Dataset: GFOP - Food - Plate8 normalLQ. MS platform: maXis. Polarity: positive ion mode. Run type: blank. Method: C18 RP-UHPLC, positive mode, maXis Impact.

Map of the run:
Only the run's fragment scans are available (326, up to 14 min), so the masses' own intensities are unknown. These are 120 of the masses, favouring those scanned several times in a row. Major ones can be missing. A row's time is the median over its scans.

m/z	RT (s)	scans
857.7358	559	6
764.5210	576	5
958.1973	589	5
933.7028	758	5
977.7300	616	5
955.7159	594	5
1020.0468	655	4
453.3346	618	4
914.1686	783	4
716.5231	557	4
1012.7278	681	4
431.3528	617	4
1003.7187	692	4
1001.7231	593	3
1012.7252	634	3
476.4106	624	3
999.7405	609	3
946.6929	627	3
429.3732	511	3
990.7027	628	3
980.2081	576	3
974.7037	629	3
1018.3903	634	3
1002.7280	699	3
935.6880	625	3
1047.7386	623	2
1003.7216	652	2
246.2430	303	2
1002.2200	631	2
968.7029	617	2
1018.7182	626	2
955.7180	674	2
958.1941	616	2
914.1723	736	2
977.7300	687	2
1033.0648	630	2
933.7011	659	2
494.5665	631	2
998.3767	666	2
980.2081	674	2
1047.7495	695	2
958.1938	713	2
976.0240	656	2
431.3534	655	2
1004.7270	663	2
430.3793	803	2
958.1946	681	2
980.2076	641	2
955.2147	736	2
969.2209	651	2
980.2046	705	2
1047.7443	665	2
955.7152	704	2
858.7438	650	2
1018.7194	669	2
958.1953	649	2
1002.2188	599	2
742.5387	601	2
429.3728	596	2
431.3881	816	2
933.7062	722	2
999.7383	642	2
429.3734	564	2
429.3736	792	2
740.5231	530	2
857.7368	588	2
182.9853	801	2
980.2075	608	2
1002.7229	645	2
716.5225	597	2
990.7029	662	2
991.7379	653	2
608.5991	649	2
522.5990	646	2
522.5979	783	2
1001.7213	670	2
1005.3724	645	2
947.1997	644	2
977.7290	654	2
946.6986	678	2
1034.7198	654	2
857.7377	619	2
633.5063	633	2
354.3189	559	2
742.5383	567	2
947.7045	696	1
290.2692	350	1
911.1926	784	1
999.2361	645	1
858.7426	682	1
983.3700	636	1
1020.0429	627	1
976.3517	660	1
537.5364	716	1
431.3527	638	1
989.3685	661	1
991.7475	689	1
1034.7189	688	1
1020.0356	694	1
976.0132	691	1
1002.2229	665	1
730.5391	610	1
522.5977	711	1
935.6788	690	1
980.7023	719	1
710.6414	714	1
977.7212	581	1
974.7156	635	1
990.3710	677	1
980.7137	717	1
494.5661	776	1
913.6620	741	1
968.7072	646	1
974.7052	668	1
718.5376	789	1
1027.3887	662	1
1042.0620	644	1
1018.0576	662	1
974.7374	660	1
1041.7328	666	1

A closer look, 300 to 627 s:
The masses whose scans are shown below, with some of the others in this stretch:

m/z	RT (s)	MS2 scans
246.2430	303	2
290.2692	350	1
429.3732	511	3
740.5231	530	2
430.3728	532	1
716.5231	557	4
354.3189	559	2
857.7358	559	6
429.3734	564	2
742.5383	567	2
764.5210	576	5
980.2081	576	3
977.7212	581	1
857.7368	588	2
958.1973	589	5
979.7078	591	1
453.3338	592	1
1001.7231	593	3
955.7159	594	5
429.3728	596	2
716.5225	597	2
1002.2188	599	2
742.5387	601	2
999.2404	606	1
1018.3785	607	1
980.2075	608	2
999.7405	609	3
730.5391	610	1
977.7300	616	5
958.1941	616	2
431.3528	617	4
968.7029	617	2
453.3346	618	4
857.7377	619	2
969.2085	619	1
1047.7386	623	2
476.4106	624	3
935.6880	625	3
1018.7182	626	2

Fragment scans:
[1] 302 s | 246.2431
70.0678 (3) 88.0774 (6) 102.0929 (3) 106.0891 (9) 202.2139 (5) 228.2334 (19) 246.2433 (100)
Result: Mass differences fit H2O to 228.2334. Composition C14H32NO2+; not identified further. A better scan would help confirm this.

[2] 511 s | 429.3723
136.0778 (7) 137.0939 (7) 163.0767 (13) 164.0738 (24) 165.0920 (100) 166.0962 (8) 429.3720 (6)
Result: Tentative composition C29H49O2+. A better scan would help confirm this. Estimated probability 0.89.

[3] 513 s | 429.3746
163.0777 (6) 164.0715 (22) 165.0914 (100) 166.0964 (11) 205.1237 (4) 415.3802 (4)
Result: Tentative composition C29H49O2+. A better scan would help confirm this. Estimated probability 0.89.

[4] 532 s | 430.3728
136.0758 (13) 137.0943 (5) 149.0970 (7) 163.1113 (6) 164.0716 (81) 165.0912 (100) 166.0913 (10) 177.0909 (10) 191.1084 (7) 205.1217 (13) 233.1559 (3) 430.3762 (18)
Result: Fragments with one fitting formula: 149.0970 C10H13O+, 136.0758 C8H10NO+.

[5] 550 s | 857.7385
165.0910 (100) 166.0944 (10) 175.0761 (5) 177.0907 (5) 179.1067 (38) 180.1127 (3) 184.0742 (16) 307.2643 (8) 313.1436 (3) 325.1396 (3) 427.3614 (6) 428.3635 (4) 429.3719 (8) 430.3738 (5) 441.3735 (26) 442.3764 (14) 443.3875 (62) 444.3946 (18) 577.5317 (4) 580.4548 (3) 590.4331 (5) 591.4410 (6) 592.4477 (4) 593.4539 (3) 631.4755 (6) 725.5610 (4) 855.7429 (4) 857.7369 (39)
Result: Tentative composition C58H97O4+. This ion alone may not settle the call. Estimated probability 0.56.

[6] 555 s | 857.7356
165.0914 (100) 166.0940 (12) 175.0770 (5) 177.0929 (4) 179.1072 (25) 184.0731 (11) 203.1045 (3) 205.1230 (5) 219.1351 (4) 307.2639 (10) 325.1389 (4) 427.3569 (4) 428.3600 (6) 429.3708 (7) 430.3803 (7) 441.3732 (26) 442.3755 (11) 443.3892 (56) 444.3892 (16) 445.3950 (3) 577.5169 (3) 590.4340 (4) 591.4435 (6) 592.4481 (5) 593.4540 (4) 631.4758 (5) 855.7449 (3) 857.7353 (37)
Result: Tentative composition C58H97O4+. This ion alone may not settle the call. Estimated probability 0.82.

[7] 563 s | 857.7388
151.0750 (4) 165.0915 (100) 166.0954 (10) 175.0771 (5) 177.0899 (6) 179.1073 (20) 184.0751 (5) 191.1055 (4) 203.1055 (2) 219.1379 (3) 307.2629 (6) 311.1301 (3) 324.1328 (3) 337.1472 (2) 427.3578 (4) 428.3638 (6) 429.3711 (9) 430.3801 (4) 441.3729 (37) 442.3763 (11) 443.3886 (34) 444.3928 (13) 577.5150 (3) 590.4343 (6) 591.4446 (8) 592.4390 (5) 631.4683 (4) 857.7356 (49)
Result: Tentative composition C58H97O4+. This ion alone may not settle the call. Estimated probability 0.84.

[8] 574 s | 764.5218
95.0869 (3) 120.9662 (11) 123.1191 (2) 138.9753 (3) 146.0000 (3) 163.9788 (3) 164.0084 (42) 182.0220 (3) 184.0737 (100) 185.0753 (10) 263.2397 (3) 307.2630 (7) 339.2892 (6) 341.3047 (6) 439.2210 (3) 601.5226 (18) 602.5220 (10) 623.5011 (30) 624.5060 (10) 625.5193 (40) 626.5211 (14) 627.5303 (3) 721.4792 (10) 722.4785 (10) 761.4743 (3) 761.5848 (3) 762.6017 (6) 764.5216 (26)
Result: Mass differences fit C2H8NO4P to 623.5011. Composition C41H76NNaO8P+; not identified further. Estimated probability 0.98. Class: Glycerophospholipids.

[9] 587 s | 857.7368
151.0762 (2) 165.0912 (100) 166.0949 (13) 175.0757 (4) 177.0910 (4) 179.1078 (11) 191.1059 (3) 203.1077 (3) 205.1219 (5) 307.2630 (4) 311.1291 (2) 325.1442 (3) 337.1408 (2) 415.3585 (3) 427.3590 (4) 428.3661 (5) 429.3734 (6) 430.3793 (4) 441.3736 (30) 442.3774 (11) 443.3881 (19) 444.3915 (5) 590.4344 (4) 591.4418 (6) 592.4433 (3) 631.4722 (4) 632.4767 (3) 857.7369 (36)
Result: Tentative composition C58H97O4+. This ion alone may not settle the call. Estimated probability 0.85.

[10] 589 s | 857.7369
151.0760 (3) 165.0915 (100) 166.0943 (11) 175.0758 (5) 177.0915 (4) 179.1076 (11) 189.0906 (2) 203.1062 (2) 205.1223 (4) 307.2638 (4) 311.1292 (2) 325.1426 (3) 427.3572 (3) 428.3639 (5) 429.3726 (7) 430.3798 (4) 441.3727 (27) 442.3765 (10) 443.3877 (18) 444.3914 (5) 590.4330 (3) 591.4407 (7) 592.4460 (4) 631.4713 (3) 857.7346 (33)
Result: Tentative composition C58H97O4+. This ion alone may not settle the call. Estimated probability 0.85.

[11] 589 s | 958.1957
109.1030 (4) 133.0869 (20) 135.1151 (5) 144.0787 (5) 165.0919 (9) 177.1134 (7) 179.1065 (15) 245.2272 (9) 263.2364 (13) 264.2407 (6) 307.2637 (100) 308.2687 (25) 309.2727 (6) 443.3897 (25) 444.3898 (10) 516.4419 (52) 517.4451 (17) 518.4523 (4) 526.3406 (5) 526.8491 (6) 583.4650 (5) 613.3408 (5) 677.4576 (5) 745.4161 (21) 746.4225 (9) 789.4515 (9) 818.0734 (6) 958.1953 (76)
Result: Fragments with one fitting formula: 165.0919 C10H13O2+.

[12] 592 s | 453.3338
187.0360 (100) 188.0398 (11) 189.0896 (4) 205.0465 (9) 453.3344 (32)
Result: Tentative composition C28H46NaO3+. Estimated probability 0.58.
Ranked candidates for C28H46O3 [M+Na]+: Cc1c(O)cc2c(c1C=O)OC(C)(CCCC(C)CCCC(C)CCCC(C)C)CC2: 0.11 | Cc1cc(O)c(C=O)c2c1OC(C)(CCCC(C)CCCC(C)CCCC(C)C)CC2: 0.10 | CC(=O)c1c(O)ccc2c1OC(C)(CCCC(C)CCCC(C)CCCC(C)C)CC2: 0.06 | CC(=O)c1cc2c(cc1O)OC(C)(CCCC(C)CCCC(C)CCCC(C)C)CC2: 0.04 | not listed: 0.69

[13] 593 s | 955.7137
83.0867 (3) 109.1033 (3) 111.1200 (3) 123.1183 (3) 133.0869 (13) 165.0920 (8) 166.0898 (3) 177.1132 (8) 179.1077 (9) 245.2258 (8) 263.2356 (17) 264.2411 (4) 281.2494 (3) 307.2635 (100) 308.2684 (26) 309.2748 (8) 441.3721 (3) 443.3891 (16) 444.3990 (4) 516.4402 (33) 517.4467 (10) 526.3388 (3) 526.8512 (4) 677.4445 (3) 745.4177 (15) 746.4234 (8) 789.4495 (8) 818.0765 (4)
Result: Fragments with one fitting formula: 165.0920 C10H13O2+.

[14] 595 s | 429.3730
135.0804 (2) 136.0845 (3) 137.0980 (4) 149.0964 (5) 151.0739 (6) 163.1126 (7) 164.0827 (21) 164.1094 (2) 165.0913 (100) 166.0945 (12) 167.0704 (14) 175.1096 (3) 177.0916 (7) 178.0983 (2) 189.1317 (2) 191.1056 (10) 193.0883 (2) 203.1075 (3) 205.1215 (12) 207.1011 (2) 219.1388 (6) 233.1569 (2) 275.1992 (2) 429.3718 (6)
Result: C29H49O2+; most likely C29H48O2 as [M+H]+. No structure assigned. Estimated probability 0.72. Class: Prenol lipids.

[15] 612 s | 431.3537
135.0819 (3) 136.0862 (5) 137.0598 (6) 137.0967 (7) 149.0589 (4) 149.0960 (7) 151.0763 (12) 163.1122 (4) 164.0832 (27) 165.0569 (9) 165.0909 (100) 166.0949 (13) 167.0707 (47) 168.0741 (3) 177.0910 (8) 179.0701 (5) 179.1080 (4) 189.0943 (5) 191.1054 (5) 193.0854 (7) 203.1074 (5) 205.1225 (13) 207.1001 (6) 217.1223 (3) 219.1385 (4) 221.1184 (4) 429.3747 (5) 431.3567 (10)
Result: Tentative composition C28H47O3+. A better scan would help confirm this. Estimated probability 0.66.
Ranked candidates for C28H46O3 [M+H]+: CC1=C(C)C2=C(CCC(C)(CCCC(C)CCCC(C)CCCC(C)C)O2)C(=O)C1=O: 0.07 | CC(=CCC1=C(O)C(C)=C(C)C(=O)C1=O)CCCC(C)CCCC(C)CCCC(C)C: 0.04 | Cc1c(O)cc2c(c1C)OC(C)(CCCC(C)CCCC(C)CCCC(C)C)CC2=O: 0.03 | not listed: 0.86

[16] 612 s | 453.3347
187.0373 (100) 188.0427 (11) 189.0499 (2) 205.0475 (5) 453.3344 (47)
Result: Tentative composition C28H46NaO3+. Estimated probability 0.58.
Ranked candidates for C28H46O3 [M+Na]+: Cc1c(O)cc2c(c1C=O)OC(C)(CCCC(C)CCCC(C)CCCC(C)C)CC2: 0.11 | Cc1cc(O)c(C=O)c2c1OC(C)(CCCC(C)CCCC(C)CCCC(C)C)CC2: 0.10 | CC(=O)c1c(O)ccc2c1OC(C)(CCCC(C)CCCC(C)CCCC(C)C)CC2: 0.06 | CC(=O)c1cc2c(cc1O)OC(C)(CCCC(C)CCCC(C)CCCC(C)C)CC2: 0.04 | not listed: 0.69

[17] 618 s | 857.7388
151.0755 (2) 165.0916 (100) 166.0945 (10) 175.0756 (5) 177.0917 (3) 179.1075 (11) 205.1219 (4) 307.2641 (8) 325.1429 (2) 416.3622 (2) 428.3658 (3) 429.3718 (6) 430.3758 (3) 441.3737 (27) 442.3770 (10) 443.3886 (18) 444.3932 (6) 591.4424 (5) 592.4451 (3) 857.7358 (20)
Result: Tentative composition C58H97O4+. This ion alone may not settle the call. Estimated probability 0.85.

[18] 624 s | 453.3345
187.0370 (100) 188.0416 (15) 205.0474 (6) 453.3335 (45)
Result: Tentative composition C28H46NaO3+. Estimated probability 0.58.
Ranked candidates for C28H46O3 [M+Na]+: Cc1c(O)cc2c(c1C=O)OC(C)(CCCC(C)CCCC(C)CCCC(C)C)CC2: 0.11 | Cc1cc(O)c(C=O)c2c1OC(C)(CCCC(C)CCCC(C)CCCC(C)C)CC2: 0.10 | CC(=O)c1c(O)ccc2c1OC(C)(CCCC(C)CCCC(C)CCCC(C)C)CC2: 0.06 | CC(=O)c1cc2c(cc1O)OC(C)(CCCC(C)CCCC(C)CCCC(C)C)CC2: 0.04 | not listed: 0.69

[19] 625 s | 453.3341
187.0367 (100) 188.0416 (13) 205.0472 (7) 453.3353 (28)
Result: Tentative composition C28H46NaO3+. Estimated probability 0.58.
Ranked candidates for C28H46O3 [M+Na]+: Cc1c(O)cc2c(c1C=O)OC(C)(CCCC(C)CCCC(C)CCCC(C)C)CC2: 0.11 | Cc1cc(O)c(C=O)c2c1OC(C)(CCCC(C)CCCC(C)CCCC(C)C)CC2: 0.10 | CC(=O)c1c(O)ccc2c1OC(C)(CCCC(C)CCCC(C)CCCC(C)C)CC2: 0.06 | CC(=O)c1cc2c(cc1O)OC(C)(CCCC(C)CCCC(C)CCCC(C)C)CC2: 0.04 | not listed: 0.69

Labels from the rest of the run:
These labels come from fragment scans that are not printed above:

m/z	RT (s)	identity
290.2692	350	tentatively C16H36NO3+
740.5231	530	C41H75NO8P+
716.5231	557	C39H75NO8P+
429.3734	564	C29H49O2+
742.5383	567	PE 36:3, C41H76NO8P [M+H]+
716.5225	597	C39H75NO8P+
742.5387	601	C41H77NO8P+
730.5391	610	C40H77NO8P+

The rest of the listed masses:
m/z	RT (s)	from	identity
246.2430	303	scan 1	probably C14H32NO2+
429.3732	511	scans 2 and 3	tentatively C29H49O2+
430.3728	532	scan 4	unknown
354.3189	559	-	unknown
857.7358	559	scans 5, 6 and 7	tentatively C58H97O4+
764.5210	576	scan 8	C41H76NNaO8P+
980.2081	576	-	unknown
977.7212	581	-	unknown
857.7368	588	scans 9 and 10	tentatively C58H97O4+
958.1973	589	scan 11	unknown
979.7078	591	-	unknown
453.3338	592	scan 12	tentatively C28H46NaO3+
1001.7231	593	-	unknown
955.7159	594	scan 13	unknown
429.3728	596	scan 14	probably C29H48O2 [M+H]+
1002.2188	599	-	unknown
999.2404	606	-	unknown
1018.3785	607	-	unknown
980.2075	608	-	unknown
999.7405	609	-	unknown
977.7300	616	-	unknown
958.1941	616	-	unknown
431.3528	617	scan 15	tentatively C28H47O3+
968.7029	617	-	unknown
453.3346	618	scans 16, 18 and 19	tentatively C28H46NaO3+
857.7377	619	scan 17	tentatively C58H97O4+
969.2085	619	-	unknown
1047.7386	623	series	probably a PEG-type polymer or detergent, one of a series 44.026 Da apart in neutral mass
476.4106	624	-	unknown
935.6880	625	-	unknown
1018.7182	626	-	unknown